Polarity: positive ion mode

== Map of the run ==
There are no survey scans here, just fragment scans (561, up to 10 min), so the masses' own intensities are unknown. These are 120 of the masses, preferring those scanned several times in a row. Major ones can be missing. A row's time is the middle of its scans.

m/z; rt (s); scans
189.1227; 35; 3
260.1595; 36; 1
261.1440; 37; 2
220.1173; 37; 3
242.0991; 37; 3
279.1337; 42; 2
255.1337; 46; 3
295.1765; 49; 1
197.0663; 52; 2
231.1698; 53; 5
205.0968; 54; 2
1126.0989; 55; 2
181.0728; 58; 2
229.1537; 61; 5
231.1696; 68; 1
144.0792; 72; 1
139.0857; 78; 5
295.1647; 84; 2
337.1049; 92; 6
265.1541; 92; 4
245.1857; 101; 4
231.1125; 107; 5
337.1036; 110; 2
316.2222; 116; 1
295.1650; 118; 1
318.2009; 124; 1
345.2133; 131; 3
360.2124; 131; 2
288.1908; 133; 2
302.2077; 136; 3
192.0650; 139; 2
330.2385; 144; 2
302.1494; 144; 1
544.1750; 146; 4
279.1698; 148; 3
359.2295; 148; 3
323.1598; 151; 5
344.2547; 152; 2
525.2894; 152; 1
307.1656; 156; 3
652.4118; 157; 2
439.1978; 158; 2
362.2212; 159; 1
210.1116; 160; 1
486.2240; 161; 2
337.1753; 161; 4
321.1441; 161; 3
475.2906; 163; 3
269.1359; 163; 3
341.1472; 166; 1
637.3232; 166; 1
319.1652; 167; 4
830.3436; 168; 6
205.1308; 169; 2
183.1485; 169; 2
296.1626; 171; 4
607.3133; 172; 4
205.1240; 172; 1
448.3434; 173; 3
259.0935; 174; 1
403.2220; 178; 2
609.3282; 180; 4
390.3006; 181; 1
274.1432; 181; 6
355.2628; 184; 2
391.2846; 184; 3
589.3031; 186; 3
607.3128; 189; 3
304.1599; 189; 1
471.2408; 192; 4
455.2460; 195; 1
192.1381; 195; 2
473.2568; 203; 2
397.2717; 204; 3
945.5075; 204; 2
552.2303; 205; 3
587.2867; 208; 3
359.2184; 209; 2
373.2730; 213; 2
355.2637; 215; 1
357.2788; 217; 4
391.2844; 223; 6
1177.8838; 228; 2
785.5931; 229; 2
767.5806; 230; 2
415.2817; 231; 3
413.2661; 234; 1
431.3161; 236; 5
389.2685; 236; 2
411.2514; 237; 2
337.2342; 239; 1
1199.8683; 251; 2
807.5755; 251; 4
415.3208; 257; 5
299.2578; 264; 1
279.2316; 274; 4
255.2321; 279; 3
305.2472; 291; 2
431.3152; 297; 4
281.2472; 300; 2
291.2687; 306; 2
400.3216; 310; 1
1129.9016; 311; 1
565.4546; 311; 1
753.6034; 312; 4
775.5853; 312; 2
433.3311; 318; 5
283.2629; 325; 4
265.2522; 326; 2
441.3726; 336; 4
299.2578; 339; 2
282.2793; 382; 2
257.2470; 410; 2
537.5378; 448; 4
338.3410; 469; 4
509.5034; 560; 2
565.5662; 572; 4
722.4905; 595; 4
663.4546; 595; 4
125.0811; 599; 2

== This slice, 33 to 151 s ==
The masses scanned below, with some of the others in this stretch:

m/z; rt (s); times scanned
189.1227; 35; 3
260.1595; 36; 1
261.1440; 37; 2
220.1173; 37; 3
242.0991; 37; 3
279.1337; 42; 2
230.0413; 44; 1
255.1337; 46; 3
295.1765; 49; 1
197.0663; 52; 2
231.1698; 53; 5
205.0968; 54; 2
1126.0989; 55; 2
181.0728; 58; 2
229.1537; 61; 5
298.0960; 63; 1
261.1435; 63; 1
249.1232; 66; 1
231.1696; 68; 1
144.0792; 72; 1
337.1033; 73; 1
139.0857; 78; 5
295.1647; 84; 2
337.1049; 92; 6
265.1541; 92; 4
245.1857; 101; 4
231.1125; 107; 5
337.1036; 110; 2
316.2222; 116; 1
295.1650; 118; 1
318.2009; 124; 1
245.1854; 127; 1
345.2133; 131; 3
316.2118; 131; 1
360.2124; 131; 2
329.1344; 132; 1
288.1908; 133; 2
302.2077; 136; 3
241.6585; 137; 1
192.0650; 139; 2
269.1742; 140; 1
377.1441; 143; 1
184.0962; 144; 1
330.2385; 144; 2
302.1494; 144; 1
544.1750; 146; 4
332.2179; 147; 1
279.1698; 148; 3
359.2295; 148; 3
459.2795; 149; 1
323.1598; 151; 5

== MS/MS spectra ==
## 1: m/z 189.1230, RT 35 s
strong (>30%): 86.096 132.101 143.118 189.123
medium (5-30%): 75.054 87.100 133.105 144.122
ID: Likely formula C8H16N2O3 ([M+H]+, ion C8H17N2O3+). Likely class: Carboxylic acids and derivatives.
Peaks:
  m/z 86.096 C5H12N+
  m/z 132.101 C6H14NO2+ (C2H3NO lost)
  m/z 143.118 C7H15N2O+ (CH2O2 lost)
  m/z 189.123 C8H17N2O3+ (precursor)
Possible structures for C8H16N2O3 [M+H]+ (probability):
  Gly-Ile, CCC(C)C(NC(=O)CN)C(=O)O, p=0.15
  Gly-Leu, CC(C)CC(NC(=O)CN)C(=O)O, p=0.12
  none of these, p=0.73

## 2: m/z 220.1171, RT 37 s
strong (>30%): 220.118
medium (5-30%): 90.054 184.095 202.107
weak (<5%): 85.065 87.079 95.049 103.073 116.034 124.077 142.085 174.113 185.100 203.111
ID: Tentative: pantothenic acid (C9H17NO5, [M+H]+), CC(C)(CO)C(O)C(=O)NCCC(=O)O, or a close isomer. Belongs to Organic oxygen compounds > Organooxygen compounds.
Peaks:
  m/z 85.065 C5H9O+
  m/z 87.079 C5H11O+
  m/z 90.054 C3H8NO2+
  m/z 95.049 C6H7O+
  m/z 116.034 C4H6NO3+
  m/z 142.085 C7H12NO2+ (C2H6O3 lost)
  m/z 174.113 C8H16NO3+ (CH2O2 lost)
  m/z 184.095 C9H14NO3+ (2 H2O lost)
  m/z 202.107 C9H16NO4+ (H2O lost)
  m/z 220.118 C9H18NO5+ (precursor)

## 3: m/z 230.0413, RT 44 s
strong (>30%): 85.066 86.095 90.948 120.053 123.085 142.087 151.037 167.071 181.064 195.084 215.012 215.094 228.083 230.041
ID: Ion formula probably C10H9NNaO4+. This ion alone may not settle the call.

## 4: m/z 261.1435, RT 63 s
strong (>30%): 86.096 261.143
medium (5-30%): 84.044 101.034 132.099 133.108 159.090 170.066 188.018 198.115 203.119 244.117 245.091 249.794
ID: Tentatively gamma-Glutamylleucine, CC(C)CC(NC(=O)CCC(N)C(=O)O)C(=O)O or a related isomer (C11H20N2O5, [M+H]+). Likely class: Carboxylic acids and derivatives.
Peaks:
  m/z 84.044 C4H6NO+
  m/z 86.096 C5H12N+
  m/z 101.034 C3H5N2O2+
  m/z 159.090 C10H11N2+
  m/z 244.117 C11H18NO5+ (NH3 lost)
  m/z 261.143 C11H21N2O5+ (precursor)
Possible structures for C11H20N2O5 [M+H]+ (probability):
  gamma-Glutamylleucine, CC(C)CC(NC(=O)CCC(N)C(=O)O)C(=O)O, p=0.37
  gamma-Glu-Ile, CCC(C)C(NC(=O)CCC(N)C(=O)O)C(=O)O, p=0.29
  none of these, p=0.34

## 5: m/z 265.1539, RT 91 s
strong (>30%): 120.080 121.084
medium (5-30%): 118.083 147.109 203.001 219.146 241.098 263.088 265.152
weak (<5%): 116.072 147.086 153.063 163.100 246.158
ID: Likely formula C14H20N2O3 ([M+H]+, ion C14H21N2O3+). A better scan would help confirm this.
Peaks:
  m/z 120.080 C8H10N+
  m/z 265.152 C14H21N2O3+ (precursor)
Possible structures for C14H20N2O3 [M+H]+ (probability):
  2-(butylcarbamoylamino)-3-phenylpropanoic acid, CCCCNC(=O)NC(Cc1ccccc1)C(=O)O, p=0.16
  Phenylalanylvaline, CC(C)C(NC(=O)C(N)Cc1ccccc1)C(=O)O, p=0.10
  Phenamide, CC(C)(N)CC(=O)NC(Cc1ccccc1)C(=O)O, p=0.03
  none of these, p=0.71

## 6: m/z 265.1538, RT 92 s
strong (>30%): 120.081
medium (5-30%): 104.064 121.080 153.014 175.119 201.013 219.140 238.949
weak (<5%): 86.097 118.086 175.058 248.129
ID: Likely formula C14H20N2O3 ([M+H]+, ion C14H21N2O3+). A better scan would help confirm this.
Peaks:
  m/z 118.086 C5H12NO2+
  m/z 120.081 C8H10N+
Possible structures for C14H20N2O3 [M+H]+ (probability):
  2-(butylcarbamoylamino)-3-phenylpropanoic acid, CCCCNC(=O)NC(Cc1ccccc1)C(=O)O, p=0.16
  Phenylalanylvaline, CC(C)C(NC(=O)C(N)Cc1ccccc1)C(=O)O, p=0.10
  Phenamide, CC(C)(N)CC(=O)NC(Cc1ccccc1)C(=O)O, p=0.03
  none of these, p=0.71

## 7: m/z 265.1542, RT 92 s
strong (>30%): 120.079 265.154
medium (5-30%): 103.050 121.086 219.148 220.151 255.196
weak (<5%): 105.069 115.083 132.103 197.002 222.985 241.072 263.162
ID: Ion formula C14H21N2O3+; adduct and structure open. A better scan would help confirm this.

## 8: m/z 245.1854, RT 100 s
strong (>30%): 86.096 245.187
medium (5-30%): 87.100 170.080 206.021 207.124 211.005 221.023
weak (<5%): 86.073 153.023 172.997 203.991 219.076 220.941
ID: Tentatively Leucylleucine, CC(C)CC(N)C(=O)NC(CC(C)C)C(=O)O or a related isomer (C12H24N2O3, [M+H]+). Likely class: Carboxylic acids and derivatives. A better scan would help confirm this.
Peaks:
  m/z 86.096 C5H12N+
  m/z 245.187 C12H25N2O3+ (precursor)
Possible structures for C12H24N2O3 [M+H]+ (probability):
  Leucylleucine, CC(C)CC(N)C(=O)NC(CC(C)C)C(=O)O, p=0.12
  H-Leu-Ile-OH, CCC(C)C(NC(=O)C(N)CC(C)C)C(=O)O, p=0.05
  H-Ile-Leu-OH, CCC(C)C(N)C(=O)NC(CC(C)C)C(=O)O, p=0.03
  none of these, p=0.80

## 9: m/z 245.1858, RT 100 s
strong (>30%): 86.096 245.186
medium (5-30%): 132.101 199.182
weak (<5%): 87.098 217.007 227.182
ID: Likely formula C12H24N2O3 ([M+H]+, ion C12H25N2O3+). Likely class: Carboxylic acids and derivatives. A better scan would help confirm this.
Peaks:
  m/z 86.096 C5H12N+
  m/z 132.101 C6H14NO2+
  m/z 245.186 C12H25N2O3+ (precursor)
Possible structures for C12H24N2O3 [M+H]+ (probability):
  Leucylleucine, CC(C)CC(N)C(=O)NC(CC(C)C)C(=O)O, p=0.07
  H-Leu-Ile-OH, CCC(C)C(NC(=O)C(N)CC(C)C)C(=O)O, p=0.04
  none of these, p=0.89

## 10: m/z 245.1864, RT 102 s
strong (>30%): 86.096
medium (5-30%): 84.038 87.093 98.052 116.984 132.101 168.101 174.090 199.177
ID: Likely formula C12H24N2O3 ([M+H]+, ion C12H25N2O3+). Likely class: Carboxylic acids and derivatives. A better scan would help confirm this.
Peaks:
  m/z 86.096 C5H12N+
  m/z 132.101 C6H14NO2+
  m/z 168.101 C9H14NO2+
Possible structures for C12H24N2O3 [M+H]+ (probability):
  H-Leu-Ile-OH, CCC(C)C(NC(=O)C(N)CC(C)C)C(=O)O, p=0.05
  Leucylleucine, CC(C)CC(N)C(=O)NC(CC(C)C)C(=O)O, p=0.05
  none of these, p=0.90

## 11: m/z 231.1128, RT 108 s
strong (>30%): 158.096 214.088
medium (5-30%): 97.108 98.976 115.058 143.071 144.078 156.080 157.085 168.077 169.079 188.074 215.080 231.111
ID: [M+H]+ of C13H14N2O2; best candidate, uncertain: Tetrahydroharman-3-carboxylic acid, CC1NC(C(=O)O)Cc2c1[nH]c1ccccc21. Likely class: Harmala alkaloids. A better scan would help confirm this.
Peaks:
  m/z 143.071 C10H9N+•
  m/z 156.080 C11H10N+ (C2H5NO2 lost)
  m/z 158.096 C11H12N+ (C2H3NO2 lost)
  m/z 215.080 C12H11N2O2+ (CH4 lost)
  m/z 231.111 C13H15N2O2+ (precursor)
Possible structures for C13H14N2O2 [M+H]+ (probability):
  Tetrahydroharman-3-carboxylic acid, CC1NC(C(=O)O)Cc2c1[nH]c1ccccc21, p=0.70
  none of these, p=0.30

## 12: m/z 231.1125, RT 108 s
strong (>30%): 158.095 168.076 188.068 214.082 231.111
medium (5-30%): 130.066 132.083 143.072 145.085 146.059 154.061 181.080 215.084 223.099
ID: [M+H]+ of C13H14N2O2, probably Tetrahydroharman-3-carboxylic acid, CC1NC(C(=O)O)Cc2c1[nH]c1ccccc21. Likely class: Harmala alkaloids. A better scan would help confirm this.
Peaks:
  m/z 130.066 C9H8N+ indolylmethyl (quinolinium)
  m/z 143.072 C10H9N+•
  m/z 146.059 C9H8NO+ (C4H7NO lost)
  m/z 158.095 C11H12N+ (C2H3NO2 lost)
  m/z 231.111 C13H15N2O2+ (precursor)
Possible structures for C13H14N2O2 [M+H]+ (probability):
  Tetrahydroharman-3-carboxylic acid, CC1NC(C(=O)O)Cc2c1[nH]c1ccccc21, p=0.77
  none of these, p=0.23

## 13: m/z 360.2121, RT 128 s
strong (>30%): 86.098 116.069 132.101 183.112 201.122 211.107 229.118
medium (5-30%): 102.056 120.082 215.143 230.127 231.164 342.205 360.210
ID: Likely formula C16H29N3O6 ([M+H]+, ion C16H30N3O6+).
Peaks:
  m/z 132.101 C6H14NO2+
  m/z 183.112 C9H15N2O2+
  m/z 201.122 C9H17N2O3+
  m/z 211.107 C10H15N2O3+
  m/z 215.143 C15H19O+
  m/z 229.118 C10H17N2O4+
  m/z 230.127 C13H16N3O+
  m/z 360.210 C16H30N3O6+ (precursor)

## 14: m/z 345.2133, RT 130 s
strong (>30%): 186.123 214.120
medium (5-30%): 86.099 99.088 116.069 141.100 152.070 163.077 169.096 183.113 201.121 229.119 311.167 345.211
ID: Ion formula probably C15H29N4O5+.
Peaks:
  m/z 116.069 C5H10NO2+
  m/z 152.070 C8H10NO2+
  m/z 169.096 C8H13N2O2+
  m/z 186.123 C8H16N3O2+
  m/z 229.119 C10H17N2O4+
  m/z 345.211 C15H29N4O5+ (precursor)
Possible structures for C15H28N4O5 [M+H]+ (probability):
  Val-Asn-Ile, CCC(C)C(NC(=O)C(CC(N)=O)NC(=O)C(N)C(C)C)C(=O)O, p=0.06
  Asn-Val-Ile, CCC(C)C(NC(=O)C(NC(=O)C(N)CC(N)=O)C(C)C)C(=O)O, p=0.04
  Val-Asn-Leu, CC(C)CC(NC(=O)C(CC(N)=O)NC(=O)C(N)C(C)C)C(=O)O, p=0.04
  none of these, p=0.86

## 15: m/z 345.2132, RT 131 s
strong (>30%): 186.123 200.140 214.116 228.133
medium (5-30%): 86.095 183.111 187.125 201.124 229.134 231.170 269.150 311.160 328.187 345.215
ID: Likely formula C15H28N4O5 ([M+H]+, ion C15H29N4O5+).
Peaks:
  m/z 86.095 C5H12N+
  m/z 186.123 C8H16N3O2+
  m/z 201.124 C12H15N3+•
  m/z 228.133 C10H18N3O3+
  m/z 231.170 C11H23N2O3+
  m/z 269.150 C13H21N2O4+ (C2H8N2O lost)
  m/z 328.187 C15H26N3O5+ (NH3 lost)
  m/z 345.215 C15H29N4O5+ (precursor)

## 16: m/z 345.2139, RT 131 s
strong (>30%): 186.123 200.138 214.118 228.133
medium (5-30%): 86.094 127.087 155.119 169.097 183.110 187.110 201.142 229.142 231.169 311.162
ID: Ion formula probably C15H29N4O5+.
Peaks:
  m/z 127.087 C6H11N2O+
  m/z 169.097 C8H13N2O2+
  m/z 186.123 C8H16N3O2+
  m/z 200.138 C9H18N3O2+
  m/z 214.118 C9H16N3O3+
  m/z 228.133 C10H18N3O3+
  m/z 231.169 C11H23N2O3+
Possible structures for C15H28N4O5 [M+H]+ (probability):
  Asn-Val-Leu, CC(C)CC(NC(=O)C(NC(=O)C(N)CC(N)=O)C(C)C)C(=O)O, p=0.14
  Asn-Ile-Val, CCC(C)C(NC(=O)C(N)CC(N)=O)C(=O)NC(C(=O)O)C(C)C, p=0.09
  Asn-Val-Ile, CCC(C)C(NC(=O)C(NC(=O)C(N)CC(N)=O)C(C)C)C(=O)O, p=0.06
  Leu-Asn-Val, CC(C)CC(N)C(=O)NC(CC(N)=O)C(=O)NC(C(=O)O)C(C)C, p=0.06
  Ile-Asn-Val, CCC(C)C(N)C(=O)NC(CC(N)=O)C(=O)NC(C(=O)O)C(C)C, p=0.05
  none of these, p=0.60

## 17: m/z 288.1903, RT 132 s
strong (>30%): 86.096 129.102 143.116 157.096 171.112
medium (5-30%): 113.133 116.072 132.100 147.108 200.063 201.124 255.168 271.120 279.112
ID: Likely formula C13H25N3O4 ([M+H]+, ion C13H26N3O4+).
Peaks:
  m/z 86.096 C5H12N+
  m/z 113.133 C8H17+
  m/z 129.102 C6H13N2O+
  m/z 143.116 C7H15N2O+
  m/z 157.096 C7H13N2O2+
  m/z 171.112 C8H15N2O2+
  m/z 201.124 C9H17N2O3+ (C4H9NO lost)
Possible structures for C13H25N3O4 [M+H]+ (probability):
  Gly-Val-Leu, CC(C)CC(NC(=O)C(NC(=O)CN)C(C)C)C(=O)O, p=0.16
  Gly-Leu-Val, CC(C)CC(NC(=O)CN)C(=O)NC(C(=O)O)C(C)C, p=0.11
  Gly-Val-Ile, CCC(C)C(NC(=O)C(NC(=O)CN)C(C)C)C(=O)O, p=0.09
  Gly-Ile-Val, CCC(C)C(NC(=O)CN)C(=O)NC(C(=O)O)C(C)C, p=0.07
  none of these, p=0.57

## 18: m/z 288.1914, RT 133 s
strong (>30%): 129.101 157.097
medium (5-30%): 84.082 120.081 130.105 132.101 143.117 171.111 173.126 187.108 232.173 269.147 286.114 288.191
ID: Ion formula probably C13H26N3O4+.
Peaks:
  m/z 120.081 C8H10N+
  m/z 129.101 C6H13N2O+
  m/z 132.101 C6H14NO2+
  m/z 143.117 C7H15N2O+
  m/z 157.097 C7H13N2O2+
  m/z 171.111 C8H15N2O2+
  m/z 187.108 C8H15N2O3+
  m/z 288.191 C13H26N3O4+ (precursor)
Possible structures for C13H25N3O4 [M+H]+ (probability):
  Gly-Val-Leu, CC(C)CC(NC(=O)C(NC(=O)CN)C(C)C)C(=O)O, p=0.14
  Gly-Val-Ile, CCC(C)C(NC(=O)C(NC(=O)CN)C(C)C)C(=O)O, p=0.04
  none of these, p=0.82

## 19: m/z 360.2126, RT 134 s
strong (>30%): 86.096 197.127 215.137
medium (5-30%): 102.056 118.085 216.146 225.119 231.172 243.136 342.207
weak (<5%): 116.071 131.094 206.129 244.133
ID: Likely formula C16H29N3O6 ([M+H]+, ion C16H30N3O6+).
Peaks:
  m/z 86.096 C5H12N+
  m/z 116.071 C5H10NO2+
  m/z 118.085 C5H12NO2+
  m/z 197.127 C10H17N2O2+
  m/z 243.136 C14H17N3O+•
Possible structures for C16H29N3O6 [M+H]+ (probability):
  Glu-Ile-Val, CCC(C)C(NC(=O)C(N)CCC(=O)O)C(=O)NC(C(=O)O)C(C)C, p=0.07
  Glu-Leu-Val, CC(C)CC(NC(=O)C(N)CCC(=O)O)C(=O)NC(C(=O)O)C(C)C, p=0.07
  none of these, p=0.86

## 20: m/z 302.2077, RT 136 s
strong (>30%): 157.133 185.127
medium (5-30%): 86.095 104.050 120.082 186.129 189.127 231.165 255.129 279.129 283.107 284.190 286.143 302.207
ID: Likely formula C14H27N3O4 ([M+H]+, ion C14H28N3O4+). A better scan would help confirm this.
Peaks:
  m/z 86.095 C5H12N+
  m/z 104.050 C7H6N+
  m/z 157.133 C8H17N2O+
  m/z 185.127 C9H17N2O2+
  m/z 189.127 C13H17O+
  m/z 302.207 C14H28N3O4+ (precursor)
Possible structures for C14H27N3O4 [M+H]+ (probability):
  Ala-Ile-Val, CCC(C)C(NC(=O)C(C)N)C(=O)NC(C(=O)O)C(C)C, p=0.26
  Ile-Ala-Val, CCC(C)C(N)C(=O)NC(C)C(=O)NC(C(=O)O)C(C)C, p=0.10
  Ala-Leu-Val, CC(C)CC(NC(=O)C(C)N)C(=O)NC(C(=O)O)C(C)C, p=0.07
  none of these, p=0.57

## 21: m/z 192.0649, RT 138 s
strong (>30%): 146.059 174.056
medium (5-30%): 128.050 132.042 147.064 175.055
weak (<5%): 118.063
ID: [M+H]+ of C10H9NO3; best candidate, uncertain: (2-oxo-2,3-dihydro-1H-indol-3-yl)acetic acid, O=C(O)CC1C(O)=Nc2ccccc21. A better scan would help confirm this.
Peaks:
  m/z 128.050 C9H6N+ (CH2O2 + H2O lost)
  m/z 146.059 C9H8NO+ (CH2O2 lost)
Possible structures for C10H9NO3 [M+H]+ (probability):
  (2-oxo-2,3-dihydro-1H-indol-3-yl)acetic acid, O=C(O)CC1C(O)=Nc2ccccc21, p=0.56
  5-hydroxyindole-3-acetic acid, O=C(O)Cc1c[nH]c2ccc(O)cc12, p=0.04
  none of these, p=0.40

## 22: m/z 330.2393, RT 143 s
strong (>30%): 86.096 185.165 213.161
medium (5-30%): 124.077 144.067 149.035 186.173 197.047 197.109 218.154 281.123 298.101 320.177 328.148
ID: Ion formula probably C16H32N3O4+.

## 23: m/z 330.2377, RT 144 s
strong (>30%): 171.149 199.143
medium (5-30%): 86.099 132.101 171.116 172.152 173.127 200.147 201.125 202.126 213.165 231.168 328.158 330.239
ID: Likely formula C16H31N3O4 ([M+H]+, ion C16H32N3O4+).
Peaks:
  m/z 132.101 C6H14NO2+
  m/z 171.116 C13H15+
  m/z 171.149 C9H19N2O+
  m/z 173.127 C8H17N2O2+
  m/z 199.143 C10H19N2O2+
  m/z 201.125 C14H17O+
  m/z 231.168 C11H23N2O3+ (C5H9NO lost)
  m/z 330.239 C16H32N3O4+ (precursor)
Possible structures for C16H31N3O4 [M+H]+ (probability):
  Val-Val-Ile, CCC(C)C(NC(=O)C(NC(=O)C(N)C(C)C)C(C)C)C(=O)O, p=0.16
  Val-Val-Leu, CC(C)CC(NC(=O)C(NC(=O)C(N)C(C)C)C(C)C)C(=O)O, p=0.12
  none of these, p=0.72

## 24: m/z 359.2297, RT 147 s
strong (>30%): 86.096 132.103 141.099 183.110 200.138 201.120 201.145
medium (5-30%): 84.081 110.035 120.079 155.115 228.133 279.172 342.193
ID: Ion formula C16H31N4O5+; adduct and structure open. A better scan would help confirm this.

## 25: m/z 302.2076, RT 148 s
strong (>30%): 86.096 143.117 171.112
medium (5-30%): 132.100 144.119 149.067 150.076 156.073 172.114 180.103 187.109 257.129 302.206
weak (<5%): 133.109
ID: Likely formula C14H27N3O4 ([M+H]+, ion C14H28N3O4+).
Peaks:
  m/z 86.096 C5H12N+
  m/z 143.117 C7H15N2O+
  m/z 150.076 C5H12NO4+
  m/z 171.112 C8H15N2O2+
  m/z 302.206 C14H28N3O4+ (precursor)
Possible structures for C14H27N3O4 [M+H]+ (probability):
  Gly-Ile-Ile, CCC(C)C(NC(=O)C(NC(=O)CN)C(C)CC)C(=O)O, p=0.17
  Gly-Leu-Ile, CCC(C)C(NC(=O)C(CC(C)C)NC(=O)CN)C(=O)O, p=0.05
  Gly-Ile-Leu, CCC(C)C(NC(=O)CN)C(=O)NC(CC(C)C)C(=O)O, p=0.04
  none of these, p=0.74

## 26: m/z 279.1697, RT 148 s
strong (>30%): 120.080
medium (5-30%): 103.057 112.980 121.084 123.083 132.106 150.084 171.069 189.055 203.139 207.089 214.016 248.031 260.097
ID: Tentatively Phenylalanylisoleucine, CCC(C)C(NC(=O)C(N)Cc1ccccc1)C(=O)O or a related isomer (C15H22N2O3, [M+H]+). Likely class: Carboxylic acids and derivatives.
Peaks:
  m/z 120.080 C8H10N+
  m/z 203.139 C9H19N2O3+ (C6H4 lost)
Possible structures for C15H22N2O3 [M+H]+ (probability):
  Phenylalanylisoleucine, CCC(C)C(NC(=O)C(N)Cc1ccccc1)C(=O)O, p=0.12
  H-Phe-Leu-OH, CC(C)CC(NC(=O)C(N)Cc1ccccc1)C(=O)O, p=0.11
  none of these, p=0.77

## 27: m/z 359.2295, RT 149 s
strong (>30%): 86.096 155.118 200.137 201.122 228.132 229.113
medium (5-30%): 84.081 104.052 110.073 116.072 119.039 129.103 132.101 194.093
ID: Likely formula C16H30N4O5 ([M+H]+, ion C16H31N4O5+). Likely class: Polypeptides. A better scan would help confirm this.
Peaks:
  m/z 84.081 C5H10N+
  m/z 86.096 C5H12N+
  m/z 132.101 C6H14NO2+
  m/z 155.118 C8H15N2O+
  m/z 194.093 C11H14O3+•
  m/z 200.137 C9H18N3O2+
  m/z 201.122 C9H17N2O3+
  m/z 228.132 C10H18N3O3+

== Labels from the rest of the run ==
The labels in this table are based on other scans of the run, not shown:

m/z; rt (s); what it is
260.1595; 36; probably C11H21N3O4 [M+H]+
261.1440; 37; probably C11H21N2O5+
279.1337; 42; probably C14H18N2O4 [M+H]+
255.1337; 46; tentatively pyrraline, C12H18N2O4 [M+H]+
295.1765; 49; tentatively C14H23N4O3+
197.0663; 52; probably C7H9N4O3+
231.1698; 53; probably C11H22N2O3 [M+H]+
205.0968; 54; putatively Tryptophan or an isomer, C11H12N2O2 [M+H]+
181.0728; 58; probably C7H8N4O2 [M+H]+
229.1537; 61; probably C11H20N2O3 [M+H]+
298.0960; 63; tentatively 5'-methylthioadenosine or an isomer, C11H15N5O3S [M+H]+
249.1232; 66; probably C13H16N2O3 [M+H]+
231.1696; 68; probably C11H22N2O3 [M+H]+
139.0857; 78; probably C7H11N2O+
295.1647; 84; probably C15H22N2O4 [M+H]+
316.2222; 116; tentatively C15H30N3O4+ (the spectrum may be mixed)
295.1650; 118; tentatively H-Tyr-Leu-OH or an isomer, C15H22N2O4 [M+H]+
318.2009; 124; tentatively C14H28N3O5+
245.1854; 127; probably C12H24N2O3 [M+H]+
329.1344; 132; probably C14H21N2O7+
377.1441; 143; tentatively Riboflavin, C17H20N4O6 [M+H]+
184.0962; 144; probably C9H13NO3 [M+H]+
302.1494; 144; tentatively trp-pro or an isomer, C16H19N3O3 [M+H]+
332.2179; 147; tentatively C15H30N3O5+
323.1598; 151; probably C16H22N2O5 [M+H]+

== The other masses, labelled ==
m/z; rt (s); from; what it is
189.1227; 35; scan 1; probably C8H16N2O3 [M+H]+
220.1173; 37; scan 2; tentatively pantothenic acid or an isomer, C9H17NO5 [M+H]+
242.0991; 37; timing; probably [M+Na]+ of the molecule that gives 220.1173 (tentatively pantothenic acid or an isomer)
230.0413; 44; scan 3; tentatively C10H9NNaO4+
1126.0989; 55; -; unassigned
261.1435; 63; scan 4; tentatively gamma-Glutamylleucine or an isomer, C11H20N2O5 [M+H]+
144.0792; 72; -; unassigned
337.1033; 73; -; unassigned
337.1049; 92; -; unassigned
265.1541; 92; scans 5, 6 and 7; probably C14H20N2O3 [M+H]+
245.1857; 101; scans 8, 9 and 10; tentatively Leucylleucine or an isomer, C12H24N2O3 [M+H]+
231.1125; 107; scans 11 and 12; likely Tetrahydroharman-3-carboxylic acid, C13H14N2O2 [M+H]+
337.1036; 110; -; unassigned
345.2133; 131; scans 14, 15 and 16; probably C15H28N4O5 [M+H]+
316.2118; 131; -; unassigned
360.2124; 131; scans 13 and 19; probably C16H29N3O6 [M+H]+
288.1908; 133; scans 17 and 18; probably C13H25N3O4 [M+H]+
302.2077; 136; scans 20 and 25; probably C14H27N3O4 [M+H]+
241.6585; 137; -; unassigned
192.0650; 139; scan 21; tentatively (2-oxo-2,3-dihydro-1H-indol-3-yl)acetic acid, C10H9NO3 [M+H]+
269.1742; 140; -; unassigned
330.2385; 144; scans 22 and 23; probably C16H31N3O4 [M+H]+
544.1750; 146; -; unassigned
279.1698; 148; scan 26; tentatively Phenylalanylisoleucine or an isomer, C15H22N2O3 [M+H]+
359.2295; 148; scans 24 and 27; probably C16H30N4O5 [M+H]+
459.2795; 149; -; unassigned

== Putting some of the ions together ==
- At 37 s, 2 masses probably come from one molecule, tentatively pantothenic acid or an isomer (C9H17NO5): 220.1173 [M+H]+ and 242.0991 [M+Na]+.